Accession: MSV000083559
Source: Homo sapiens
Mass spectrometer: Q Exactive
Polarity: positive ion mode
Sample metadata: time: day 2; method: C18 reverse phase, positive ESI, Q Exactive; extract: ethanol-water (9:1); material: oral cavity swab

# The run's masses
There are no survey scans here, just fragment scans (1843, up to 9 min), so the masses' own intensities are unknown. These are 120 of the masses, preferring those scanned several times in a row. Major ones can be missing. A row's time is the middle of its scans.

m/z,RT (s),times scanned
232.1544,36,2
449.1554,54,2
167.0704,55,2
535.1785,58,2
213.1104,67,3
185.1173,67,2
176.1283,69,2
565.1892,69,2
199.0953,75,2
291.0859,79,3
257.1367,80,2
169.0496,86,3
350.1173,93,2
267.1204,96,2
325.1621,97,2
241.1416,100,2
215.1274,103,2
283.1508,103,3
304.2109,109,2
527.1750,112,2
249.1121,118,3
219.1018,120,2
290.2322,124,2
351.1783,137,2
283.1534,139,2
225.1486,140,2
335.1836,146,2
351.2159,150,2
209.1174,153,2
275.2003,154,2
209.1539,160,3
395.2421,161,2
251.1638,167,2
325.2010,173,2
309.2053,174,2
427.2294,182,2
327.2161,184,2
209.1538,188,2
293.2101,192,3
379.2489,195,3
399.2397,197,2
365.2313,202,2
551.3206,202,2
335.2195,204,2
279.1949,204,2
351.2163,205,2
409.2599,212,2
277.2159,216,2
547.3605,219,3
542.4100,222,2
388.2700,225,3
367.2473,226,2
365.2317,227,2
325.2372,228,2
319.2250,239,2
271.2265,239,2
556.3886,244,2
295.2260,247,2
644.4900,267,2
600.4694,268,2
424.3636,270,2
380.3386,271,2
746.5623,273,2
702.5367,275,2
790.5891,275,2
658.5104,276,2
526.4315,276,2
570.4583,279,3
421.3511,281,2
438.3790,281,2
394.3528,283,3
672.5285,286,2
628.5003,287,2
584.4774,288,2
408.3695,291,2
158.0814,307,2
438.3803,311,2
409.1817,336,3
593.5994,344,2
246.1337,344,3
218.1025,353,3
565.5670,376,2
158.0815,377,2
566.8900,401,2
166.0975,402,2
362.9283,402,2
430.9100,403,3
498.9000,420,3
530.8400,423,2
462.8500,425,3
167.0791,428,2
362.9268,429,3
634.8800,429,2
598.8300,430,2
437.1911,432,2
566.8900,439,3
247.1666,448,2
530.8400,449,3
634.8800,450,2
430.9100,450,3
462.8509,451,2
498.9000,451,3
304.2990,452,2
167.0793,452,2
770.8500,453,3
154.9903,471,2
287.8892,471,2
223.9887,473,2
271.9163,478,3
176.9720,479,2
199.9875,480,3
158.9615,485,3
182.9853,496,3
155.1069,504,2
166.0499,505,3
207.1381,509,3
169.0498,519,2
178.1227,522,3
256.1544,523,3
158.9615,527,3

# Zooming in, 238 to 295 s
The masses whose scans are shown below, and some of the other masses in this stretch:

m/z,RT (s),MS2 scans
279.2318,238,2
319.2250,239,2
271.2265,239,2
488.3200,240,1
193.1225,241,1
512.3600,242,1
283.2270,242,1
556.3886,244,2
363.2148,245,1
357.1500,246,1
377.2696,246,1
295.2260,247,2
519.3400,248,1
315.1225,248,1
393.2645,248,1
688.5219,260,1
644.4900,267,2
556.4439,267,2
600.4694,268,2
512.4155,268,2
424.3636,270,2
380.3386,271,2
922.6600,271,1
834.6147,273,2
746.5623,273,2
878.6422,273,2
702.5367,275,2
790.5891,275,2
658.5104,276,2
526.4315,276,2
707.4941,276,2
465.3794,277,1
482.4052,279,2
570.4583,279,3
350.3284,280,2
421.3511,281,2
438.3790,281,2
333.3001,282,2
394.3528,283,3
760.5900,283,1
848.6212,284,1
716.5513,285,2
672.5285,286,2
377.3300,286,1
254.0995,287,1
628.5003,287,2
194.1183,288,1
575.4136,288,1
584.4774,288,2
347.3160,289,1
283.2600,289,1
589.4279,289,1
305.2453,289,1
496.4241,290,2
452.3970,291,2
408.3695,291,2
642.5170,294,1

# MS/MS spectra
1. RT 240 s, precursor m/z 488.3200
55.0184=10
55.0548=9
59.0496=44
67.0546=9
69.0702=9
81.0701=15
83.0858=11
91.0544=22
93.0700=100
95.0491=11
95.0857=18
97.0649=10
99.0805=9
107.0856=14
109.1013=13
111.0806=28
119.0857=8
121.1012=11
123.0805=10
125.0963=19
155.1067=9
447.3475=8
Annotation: Formula C25H42O8 ([M+NH4]+), rings plus double bonds: 5. No structure assigned.
Peak formulas, by exact mass:
  55.0184 C3H3O+
  55.0548 C4H7+
  59.0496 C3H7O+
  67.0546 C5H7+
  69.0702 C5H9+
  81.0701 C6H9+
  83.0858 C6H11+
  91.0544 C7H7+
  93.0700 C7H9+
  95.0491 C6H7O+
  95.0857 C7H11+
  97.0649 C6H9O+
  99.0805 C6H11O+
  107.0856 C8H11+
  109.1013 C8H13+
  111.0806 C7H11O+
  119.0857 C9H11+
  121.1012 C9H13+
  125.0963 C8H13O+
  155.1067 C9H15O2+

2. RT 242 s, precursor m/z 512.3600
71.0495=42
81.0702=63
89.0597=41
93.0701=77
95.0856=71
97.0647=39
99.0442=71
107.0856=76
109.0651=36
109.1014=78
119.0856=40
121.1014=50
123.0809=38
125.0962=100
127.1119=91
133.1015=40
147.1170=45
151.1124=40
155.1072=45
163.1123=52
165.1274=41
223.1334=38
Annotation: Fragments with one fitting formula: 163.1123 C11H15O+, 155.1072 C9H15O2+, 151.1124 C10H15O+, 147.1170 C11H15+, 133.1015 C10H13+, 127.1119 C8H15O+, 125.0962 C8H13O+, 121.1014 C9H13+, 119.0856 C9H11+, 109.1014 C8H13+, 109.0651 C7H9O+, 107.0856 C8H11+, 99.0442 C5H7O2+, 95.0856 C7H11+, 93.0701 C7H9+, 89.0597 C4H9O2+, 81.0702 C6H9+, 71.0495 C4H7O+. Candidate ion formulas, none certain: C28H50NO7+, score 0.34. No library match.

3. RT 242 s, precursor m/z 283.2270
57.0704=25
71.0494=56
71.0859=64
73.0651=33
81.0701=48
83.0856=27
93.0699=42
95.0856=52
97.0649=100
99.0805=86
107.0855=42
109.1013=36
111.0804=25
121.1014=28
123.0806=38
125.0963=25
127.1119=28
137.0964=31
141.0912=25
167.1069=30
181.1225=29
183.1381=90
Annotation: Best ion formula, uncertain: C17H31O3+. Estimated probability 0.59.
Peak formulas, by exact mass:
  57.0704 C4H9+
  71.0494 C4H7O+
  71.0859 C5H11+
  73.0651 C4H9O+
  81.0701 C6H9+
  83.0856 C6H11+
  93.0699 C7H9+
  95.0856 C7H11+
  97.0649 C6H9O+
  99.0805 C6H11O+
  107.0855 C8H11+
  109.1013 C8H13+
  111.0804 C7H11O+
  121.1014 C9H13+
  125.0963 C8H13O+
  127.1119 C8H15O+
  137.0964 C9H13O+
  141.0912 C8H13O2+
  167.1069 C10H15O2+
  181.1225 C11H17O2+
  183.1381 C11H19O2+

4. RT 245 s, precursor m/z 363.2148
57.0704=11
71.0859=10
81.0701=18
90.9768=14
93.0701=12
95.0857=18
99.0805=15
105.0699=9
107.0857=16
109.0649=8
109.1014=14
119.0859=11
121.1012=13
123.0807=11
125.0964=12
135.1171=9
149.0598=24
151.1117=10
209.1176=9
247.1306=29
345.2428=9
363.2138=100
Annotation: Composition C19H32NaO5+; not identified further. Another ion of the same compound would help confirm this. Estimated probability 0.93.
Peak formulas, by exact mass:
  57.0704 C4H9+
  71.0859 C5H11+
  81.0701 C6H9+
  93.0701 C7H9+
  95.0857 C7H11+
  99.0805 C6H11O+
  105.0699 C8H9+
  107.0857 C8H11+
  109.0649 C7H9O+
  109.1014 C8H13+
  119.0859 C9H11+
  121.1012 C9H13+
  125.0964 C8H13O+
  135.1171 C10H15+
  149.0598 C9H9O2+
  151.1117 C10H15O+
  209.1176 C12H17O3+
  247.1306 C13H20NaO3+
  363.2138 precursor

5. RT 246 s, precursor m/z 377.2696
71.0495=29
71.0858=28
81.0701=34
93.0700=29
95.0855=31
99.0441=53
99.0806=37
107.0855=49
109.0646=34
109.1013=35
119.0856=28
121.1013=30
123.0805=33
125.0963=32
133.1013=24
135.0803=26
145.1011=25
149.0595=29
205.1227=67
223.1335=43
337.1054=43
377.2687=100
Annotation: Best ion formula, uncertain: C23H37O4+. Another ion of the same compound would help confirm this. Estimated probability 0.72.
Peak formulas, by exact mass:
  71.0495 C4H7O+
  71.0858 C5H11+
  81.0701 C6H9+
  93.0700 C7H9+
  95.0855 C7H11+
  99.0441 C5H7O2+
  99.0806 C6H11O+
  107.0855 C8H11+
  109.0646 C7H9O+
  109.1013 C8H13+
  119.0856 C9H11+
  121.1013 C9H13+
  125.0963 C8H13O+
  133.1013 C10H13+
  135.0803 C9H11O+
  145.1011 C11H13+
  149.0595 C9H9O2+
  205.1227 C13H17O2+
  223.1335 C13H19O3+
  377.2687 precursor

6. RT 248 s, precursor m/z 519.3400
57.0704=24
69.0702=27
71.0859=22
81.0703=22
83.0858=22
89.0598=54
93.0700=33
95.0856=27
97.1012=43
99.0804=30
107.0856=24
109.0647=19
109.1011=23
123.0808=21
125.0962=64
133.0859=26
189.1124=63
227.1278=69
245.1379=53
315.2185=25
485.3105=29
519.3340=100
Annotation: Fragments with one fitting formula: 125.0962 C8H13O+, 109.1011 C8H13+, 107.0856 C8H11+, 97.1012 C7H13+, 95.0856 C7H11+, 93.0700 C7H9+, 89.0598 C4H9O2+, 83.0858 C6H11+, 81.0703 C6H9+, 71.0859 C5H11+, 69.0702 C5H9+, 57.0704 C4H9+. No formula scored well. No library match.

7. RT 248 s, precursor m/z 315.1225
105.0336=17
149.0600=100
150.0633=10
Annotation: [M+H]+ of C18H18O5, probably Diethylene glycol dibenzoate, O=C(OCCOCCOC(=O)c1ccccc1)c1ccccc1. Estimated probability 0.84.
Candidates for C18H18O5 [M+H]+, with the chance of each:
  Diethylene glycol dibenzoate, O=C(OCCOCCOC(=O)c1ccccc1)c1ccccc1 (0.84)
  not listed (0.16)
Peak formulas, by exact mass:
  105.0336 C7H5O+ benzoyl
  149.0600 C9H9O2+ (*CCOC(=O)c1ccccc1)

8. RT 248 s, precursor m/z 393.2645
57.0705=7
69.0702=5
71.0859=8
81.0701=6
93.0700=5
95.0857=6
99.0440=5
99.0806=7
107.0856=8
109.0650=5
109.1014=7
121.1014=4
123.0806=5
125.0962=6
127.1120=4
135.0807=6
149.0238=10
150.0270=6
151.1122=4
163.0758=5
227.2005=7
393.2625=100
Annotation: Best ion formula, uncertain: C23H37O5+. Estimated probability 0.63.
Peak formulas, by exact mass:
  57.0705 C4H9+
  69.0702 C5H9+
  71.0859 C5H11+
  81.0701 C6H9+
  93.0700 C7H9+
  95.0857 C7H11+
  99.0440 C5H7O2+
  99.0806 C6H11O+
  107.0856 C8H11+
  109.0650 C7H9O+
  109.1014 C8H13+
  121.1014 C9H13+
  125.0962 C8H13O+
  127.1120 C8H15O+
  135.0807 C9H11O+
  149.0238 C8H5O3+
  151.1122 C10H15O+
  163.0758 C10H11O2+
  227.2005 C14H27O2+
  393.2625 precursor

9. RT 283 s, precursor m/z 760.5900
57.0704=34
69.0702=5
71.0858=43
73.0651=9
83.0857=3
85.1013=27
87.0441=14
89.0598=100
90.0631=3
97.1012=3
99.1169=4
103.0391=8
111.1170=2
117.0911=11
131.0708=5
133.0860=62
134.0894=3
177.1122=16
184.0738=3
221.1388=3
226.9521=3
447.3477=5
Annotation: Fragments with one fitting formula: 103.0391 C4H7O3+, 89.0598 C4H9O2+, 87.0441 C4H7O2+, 85.1013 C6H13+, 73.0651 C4H9O+, 71.0858 C5H11+, 57.0704 C4H9+. No formula scored well. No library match.

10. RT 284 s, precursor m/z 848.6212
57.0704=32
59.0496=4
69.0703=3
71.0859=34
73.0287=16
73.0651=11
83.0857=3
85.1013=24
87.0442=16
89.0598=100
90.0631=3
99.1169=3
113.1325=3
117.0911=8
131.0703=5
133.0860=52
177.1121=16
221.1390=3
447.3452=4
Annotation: Fragments with one fitting formula: 89.0598 C4H9O2+, 87.0442 C4H7O2+, 85.1013 C6H13+, 73.0651 C4H9O+, 73.0287 C3H5O2+, 71.0859 C5H11+, 57.0704 C4H9+. No formula scored well. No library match.

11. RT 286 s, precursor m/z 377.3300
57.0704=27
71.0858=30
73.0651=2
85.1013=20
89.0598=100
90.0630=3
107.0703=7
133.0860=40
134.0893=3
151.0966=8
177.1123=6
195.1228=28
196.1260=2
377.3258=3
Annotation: Fragments with one fitting formula: 107.0703 C4H11O3+, 89.0598 C4H9O2+, 85.1013 C6H13+, 71.0858 C5H11+, 57.0704 C4H9+. No formula scored well. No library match.

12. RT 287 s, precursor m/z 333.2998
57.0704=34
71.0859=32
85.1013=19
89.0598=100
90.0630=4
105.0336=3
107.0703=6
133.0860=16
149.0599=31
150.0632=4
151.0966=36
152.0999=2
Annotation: [M+H]+ of C19H40O4; a weak lead is 2-[2-(2-tridecoxyethoxy)ethoxy]ethanol, CCCCCCCCCCCCCOCCOCCOCCO or something close to it. Estimated probability 0.65. Class: Organooxygen compounds.
Peak formulas, by exact mass:
  57.0704 C4H9+
  71.0859 C5H11+
  85.1013 C6H13+
  107.0703 C4H11O3+
  151.0966 C6H15O4+

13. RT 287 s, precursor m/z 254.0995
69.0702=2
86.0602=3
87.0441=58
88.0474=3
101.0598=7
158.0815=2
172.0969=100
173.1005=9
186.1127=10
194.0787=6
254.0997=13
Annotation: Tentatively 2-[acetyl(2-acetyloxyethyl)amino]ethyl acetate, CC(=O)OCCN(CCOC(C)=O)C(C)=O (C10H17NO5, [M+Na]+). Estimated probability 0.65.
Candidates for C10H17NO5 [M+Na]+, with the chance of each:
  2-[acetyl(2-acetyloxyethyl)amino]ethyl acetate, CC(=O)OCCN(CCOC(C)=O)C(C)=O (0.65)
  not listed (0.35)
Peak formulas, by exact mass:
  87.0441 C4H7O2+
  101.0598 C5H9O2+
  172.0969 C8H14NO3+
  186.1127 C9H16NO3+
  194.0787 C8H13NNaO3+
  254.0997 precursor

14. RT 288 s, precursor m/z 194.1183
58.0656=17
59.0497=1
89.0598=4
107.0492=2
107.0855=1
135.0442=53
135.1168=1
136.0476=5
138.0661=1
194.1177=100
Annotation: [M]+ of C11H16NO2; a weak lead is (4-carboxyphenyl)methyl-trimethylazanium, C[N+](C)(C)Cc1ccc(C(=O)O)cc1 or something close to it. Estimated probability 0.52.
Candidates for C11H16NO2 [M]+, with the chance of each:
  (4-carboxyphenyl)methyl-trimethylazanium, C[N+](C)(C)Cc1ccc(C(=O)O)cc1 (0.39)
  (3-carboxyphenyl)methyl-trimethylazanium, C[N+](C)(C)Cc1cccc(C(=O)O)c1 (0.06)
  not listed (0.55)
Peak formulas, by exact mass:
  58.0656 C3H8N+
  107.0492 C7H7O+
  135.0442 C8H7O2+
  194.1177 precursor

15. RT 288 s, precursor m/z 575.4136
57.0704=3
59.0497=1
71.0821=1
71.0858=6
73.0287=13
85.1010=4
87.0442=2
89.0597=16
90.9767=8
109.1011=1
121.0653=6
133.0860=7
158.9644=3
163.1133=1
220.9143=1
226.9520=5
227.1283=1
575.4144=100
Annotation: [M+Na]+ of C29H60O9; a weak lead is CCCCCCCCCCCCCOCCOCCOCCOCCOCCOCCOCCOCCO or something close to it. Another ion of the same compound would help confirm this. Estimated probability 0.52.
Peak formulas, by exact mass:
  57.0704 C4H9+
  59.0497 C3H7O+
  71.0858 C5H11+
  73.0287 C3H5O2+
  85.1010 C6H13+
  87.0442 C4H7O2+
  89.0597 C4H9O2+
  109.1011 C8H13+
  121.0653 C8H9O+
  133.0860 C6H13O3+
  227.1283 C12H19O4+
  575.4144 precursor

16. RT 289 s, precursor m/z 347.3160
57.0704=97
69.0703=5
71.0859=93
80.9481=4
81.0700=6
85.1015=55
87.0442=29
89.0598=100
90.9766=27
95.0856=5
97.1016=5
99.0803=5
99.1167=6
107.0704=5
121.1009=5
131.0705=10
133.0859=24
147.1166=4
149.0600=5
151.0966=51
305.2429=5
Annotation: [M+H]+ of C20H42O4; a weak lead is 2-[2-(2-tetradecoxyethoxy)ethoxy]ethanol, CCCCCCCCCCCCCCOCCOCCOCCO or something close to it. Estimated probability 0.69.
Peak formulas, by exact mass:
  57.0704 C4H9+
  69.0703 C5H9+
  71.0859 C5H11+
  81.0700 C6H9+
  85.1015 C6H13+
  87.0442 C4H7O2+
  95.0856 C7H11+
  97.1016 C7H13+
  99.0803 C6H11O+
  99.1167 C7H15+
  107.0704 C4H11O3+
  121.1009 C9H13+
  131.0705 C6H11O3+
  147.1166 C11H15+
  151.0966 C6H15O4+

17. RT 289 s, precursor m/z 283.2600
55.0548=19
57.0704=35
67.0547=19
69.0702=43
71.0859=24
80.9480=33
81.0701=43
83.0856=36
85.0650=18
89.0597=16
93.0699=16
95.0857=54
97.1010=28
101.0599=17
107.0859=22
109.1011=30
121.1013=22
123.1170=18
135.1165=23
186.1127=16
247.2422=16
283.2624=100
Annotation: Fragments with one fitting formula: 83.0856 C6H11+, 81.0701 C6H9+, 71.0859 C5H11+, 69.0702 C5H9+, 67.0547 C5H7+, 57.0704 C4H9+, 55.0548 C4H7+. No formula scored well. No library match.

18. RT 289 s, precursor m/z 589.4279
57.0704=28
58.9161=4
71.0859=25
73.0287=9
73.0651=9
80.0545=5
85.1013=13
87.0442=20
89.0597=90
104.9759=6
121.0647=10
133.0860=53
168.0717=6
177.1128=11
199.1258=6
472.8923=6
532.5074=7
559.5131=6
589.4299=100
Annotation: Best ion formula, uncertain: C30H62NaO9+. Another ion of the same compound would help confirm this. Estimated probability 0.74.
Peak formulas, by exact mass:
  57.0704 C4H9+
  71.0859 C5H11+
  73.0287 C3H5O2+
  73.0651 C4H9O+
  85.1013 C6H13+
  87.0442 C4H7O2+
  89.0597 C4H9O2+
  121.0647 C8H9O+
  133.0860 C6H13O3+
  177.1128 C8H17O4+
  589.4299 precursor

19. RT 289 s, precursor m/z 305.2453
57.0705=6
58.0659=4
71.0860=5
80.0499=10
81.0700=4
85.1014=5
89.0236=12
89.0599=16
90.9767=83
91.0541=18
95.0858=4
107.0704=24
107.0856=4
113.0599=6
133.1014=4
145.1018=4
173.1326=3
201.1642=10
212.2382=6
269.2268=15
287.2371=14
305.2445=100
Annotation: Composition C18H34NaO2+; not identified further. Another ion of the same compound would help confirm this.

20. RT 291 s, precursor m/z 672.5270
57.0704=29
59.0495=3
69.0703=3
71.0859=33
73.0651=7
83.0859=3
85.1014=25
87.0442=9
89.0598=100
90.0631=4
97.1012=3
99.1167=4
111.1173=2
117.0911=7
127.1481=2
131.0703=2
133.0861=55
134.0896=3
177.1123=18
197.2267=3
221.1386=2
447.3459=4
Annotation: [M+NH4]+ of C34H70O11; a weak lead is CCCCCCCCCCCCCCOCCOCCOCCOCCOCCOCCOCCOCCOCCOCCO or something close to it. Estimated probability 0.59.
Peak formulas, by exact mass:
  57.0704 C4H9+
  71.0859 C5H11+
  73.0651 C4H9O+
  85.1014 C6H13+
  87.0442 C4H7O2+
  89.0598 C4H9O2+
  117.0911 C6H13O2+
  133.0861 C6H13O3+
  177.1123 C8H17O4+

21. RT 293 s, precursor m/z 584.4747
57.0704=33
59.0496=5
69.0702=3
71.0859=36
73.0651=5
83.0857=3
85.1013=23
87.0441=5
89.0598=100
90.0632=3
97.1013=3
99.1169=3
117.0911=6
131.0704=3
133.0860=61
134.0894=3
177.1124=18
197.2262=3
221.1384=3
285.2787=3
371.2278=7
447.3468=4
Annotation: [M+NH4]+ of C30H62O9; a weak lead is CCCCCCCCCCCCCCOCCOCCOCCOCCOCCOCCOCCOCCO or something close to it. Estimated probability 0.51.
Peak formulas, by exact mass:
  57.0704 C4H9+
  59.0496 C3H7O+
  71.0859 C5H11+
  73.0651 C4H9O+
  85.1013 C6H13+
  87.0441 C4H7O2+
  89.0598 C4H9O2+
  117.0911 C6H13O2+
  133.0860 C6H13O3+
  177.1124 C8H17O4+
  371.2278 C16H35O9+

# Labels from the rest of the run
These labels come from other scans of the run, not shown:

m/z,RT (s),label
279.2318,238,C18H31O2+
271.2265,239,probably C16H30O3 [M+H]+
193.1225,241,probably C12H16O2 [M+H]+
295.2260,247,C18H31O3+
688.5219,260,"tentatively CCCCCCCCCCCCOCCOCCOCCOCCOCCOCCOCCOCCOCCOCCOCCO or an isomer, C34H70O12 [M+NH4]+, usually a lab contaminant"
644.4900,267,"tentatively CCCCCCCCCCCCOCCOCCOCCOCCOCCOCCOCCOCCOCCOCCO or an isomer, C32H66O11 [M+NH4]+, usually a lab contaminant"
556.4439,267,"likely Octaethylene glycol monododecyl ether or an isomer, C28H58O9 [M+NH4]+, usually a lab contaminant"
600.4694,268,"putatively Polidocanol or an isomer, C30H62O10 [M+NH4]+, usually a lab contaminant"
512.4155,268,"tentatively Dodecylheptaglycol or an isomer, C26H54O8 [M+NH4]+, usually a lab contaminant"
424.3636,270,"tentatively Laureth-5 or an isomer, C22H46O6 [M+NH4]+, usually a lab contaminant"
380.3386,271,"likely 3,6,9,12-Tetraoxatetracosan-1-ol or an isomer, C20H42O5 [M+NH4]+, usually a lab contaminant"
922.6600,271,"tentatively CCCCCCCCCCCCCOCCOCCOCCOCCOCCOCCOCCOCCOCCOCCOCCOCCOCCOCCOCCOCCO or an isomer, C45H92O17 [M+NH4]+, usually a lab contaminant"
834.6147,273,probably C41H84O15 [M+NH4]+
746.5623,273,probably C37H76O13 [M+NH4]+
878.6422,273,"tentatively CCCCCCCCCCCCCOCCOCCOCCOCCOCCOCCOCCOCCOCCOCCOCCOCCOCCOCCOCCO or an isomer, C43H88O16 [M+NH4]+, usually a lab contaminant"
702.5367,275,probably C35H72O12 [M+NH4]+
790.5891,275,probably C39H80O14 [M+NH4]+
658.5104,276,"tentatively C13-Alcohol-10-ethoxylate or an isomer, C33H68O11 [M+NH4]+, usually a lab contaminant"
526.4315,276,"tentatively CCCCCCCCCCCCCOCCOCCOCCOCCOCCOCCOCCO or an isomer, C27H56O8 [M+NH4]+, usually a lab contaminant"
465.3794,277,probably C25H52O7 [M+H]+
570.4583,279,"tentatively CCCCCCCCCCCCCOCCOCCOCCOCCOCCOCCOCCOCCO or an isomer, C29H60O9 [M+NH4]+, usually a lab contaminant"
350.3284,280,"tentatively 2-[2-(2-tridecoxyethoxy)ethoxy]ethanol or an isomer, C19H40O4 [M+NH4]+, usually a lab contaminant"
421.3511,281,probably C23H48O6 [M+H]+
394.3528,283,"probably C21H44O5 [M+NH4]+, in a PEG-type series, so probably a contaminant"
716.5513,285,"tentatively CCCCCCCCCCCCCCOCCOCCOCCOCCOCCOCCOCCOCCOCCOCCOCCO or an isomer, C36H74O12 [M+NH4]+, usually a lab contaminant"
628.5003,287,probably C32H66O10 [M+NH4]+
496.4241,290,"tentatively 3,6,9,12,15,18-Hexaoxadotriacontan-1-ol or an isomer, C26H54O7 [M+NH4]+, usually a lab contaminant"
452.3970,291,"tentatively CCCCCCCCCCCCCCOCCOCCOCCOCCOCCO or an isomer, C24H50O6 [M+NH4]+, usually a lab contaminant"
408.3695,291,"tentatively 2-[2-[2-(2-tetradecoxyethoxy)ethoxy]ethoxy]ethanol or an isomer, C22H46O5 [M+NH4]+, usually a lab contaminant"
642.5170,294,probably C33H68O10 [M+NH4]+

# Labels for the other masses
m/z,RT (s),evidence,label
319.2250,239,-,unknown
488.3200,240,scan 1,probably C25H42O8 [M+NH4]+
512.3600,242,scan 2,unknown
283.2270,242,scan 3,tentatively C17H31O3+
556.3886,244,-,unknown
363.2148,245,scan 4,probably C19H32NaO5+
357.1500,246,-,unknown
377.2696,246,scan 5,tentatively C23H37O4+
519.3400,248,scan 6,unknown
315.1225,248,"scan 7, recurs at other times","likely Diethylene glycol dibenzoate, C18H18O5 [M+H]+, usually a lab contaminant (perhaps background, or a peak's tail)"
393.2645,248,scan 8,tentatively C23H37O5+
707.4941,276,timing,probably [M+Na]+ of the molecule that gives 702.5367 (C35H72O12)
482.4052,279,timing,probably [M+NH4]+ of the molecule that gives 465.3794 (C25H52O7)
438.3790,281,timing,probably [M+NH4]+ of the molecule that gives 421.3511 (C23H48O6)
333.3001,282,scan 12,"tentatively 2-[2-(2-tridecoxyethoxy)ethoxy]ethanol or an isomer, C19H40O4 [M+H]+, usually a lab contaminant"
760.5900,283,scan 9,unknown
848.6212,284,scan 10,unknown
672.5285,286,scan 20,"tentatively CCCCCCCCCCCCCCOCCOCCOCCOCCOCCOCCOCCOCCOCCOCCO or an isomer, C34H70O11 [M+NH4]+, usually a lab contaminant"
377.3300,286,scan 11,unknown
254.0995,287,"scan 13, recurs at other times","tentatively 2-[acetyl(2-acetyloxyethyl)amino]ethyl acetate, C10H17NO5 [M+Na]+, usually a lab contaminant (perhaps background, or a peak's tail)"
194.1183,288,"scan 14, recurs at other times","tentatively (4-carboxyphenyl)methyl-trimethylazanium or an isomer, C11H16NO2 [M]+, usually a lab contaminant (perhaps background, or a peak's tail)"
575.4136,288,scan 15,"tentatively CCCCCCCCCCCCCOCCOCCOCCOCCOCCOCCOCCOCCO or an isomer, C29H60O9 [M+Na]+, usually a lab contaminant"
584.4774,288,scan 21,"tentatively CCCCCCCCCCCCCCOCCOCCOCCOCCOCCOCCOCCOCCO or an isomer, C30H62O9 [M+NH4]+, usually a lab contaminant"
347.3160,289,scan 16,"tentatively 2-[2-(2-tetradecoxyethoxy)ethoxy]ethanol or an isomer, C20H42O4 [M+H]+, usually a lab contaminant"
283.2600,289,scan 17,unknown
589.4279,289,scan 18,tentatively C30H62NaO9+
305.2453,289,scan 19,probably C18H34NaO2+

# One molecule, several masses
- At 275 s, 2 masses probably come from one molecule, C35H72O12: 702.5367 [M+NH4]+ and 707.4941 [M+Na]+.
- At 277 s, 2 masses probably come from one molecule, C25H52O7: 465.3794 [M+H]+ and 482.4052 [M+NH4]+.
- At 281 s, 2 masses probably come from one molecule, C23H48O6: 421.3511 [M+H]+ and 438.3790 [M+NH4]+.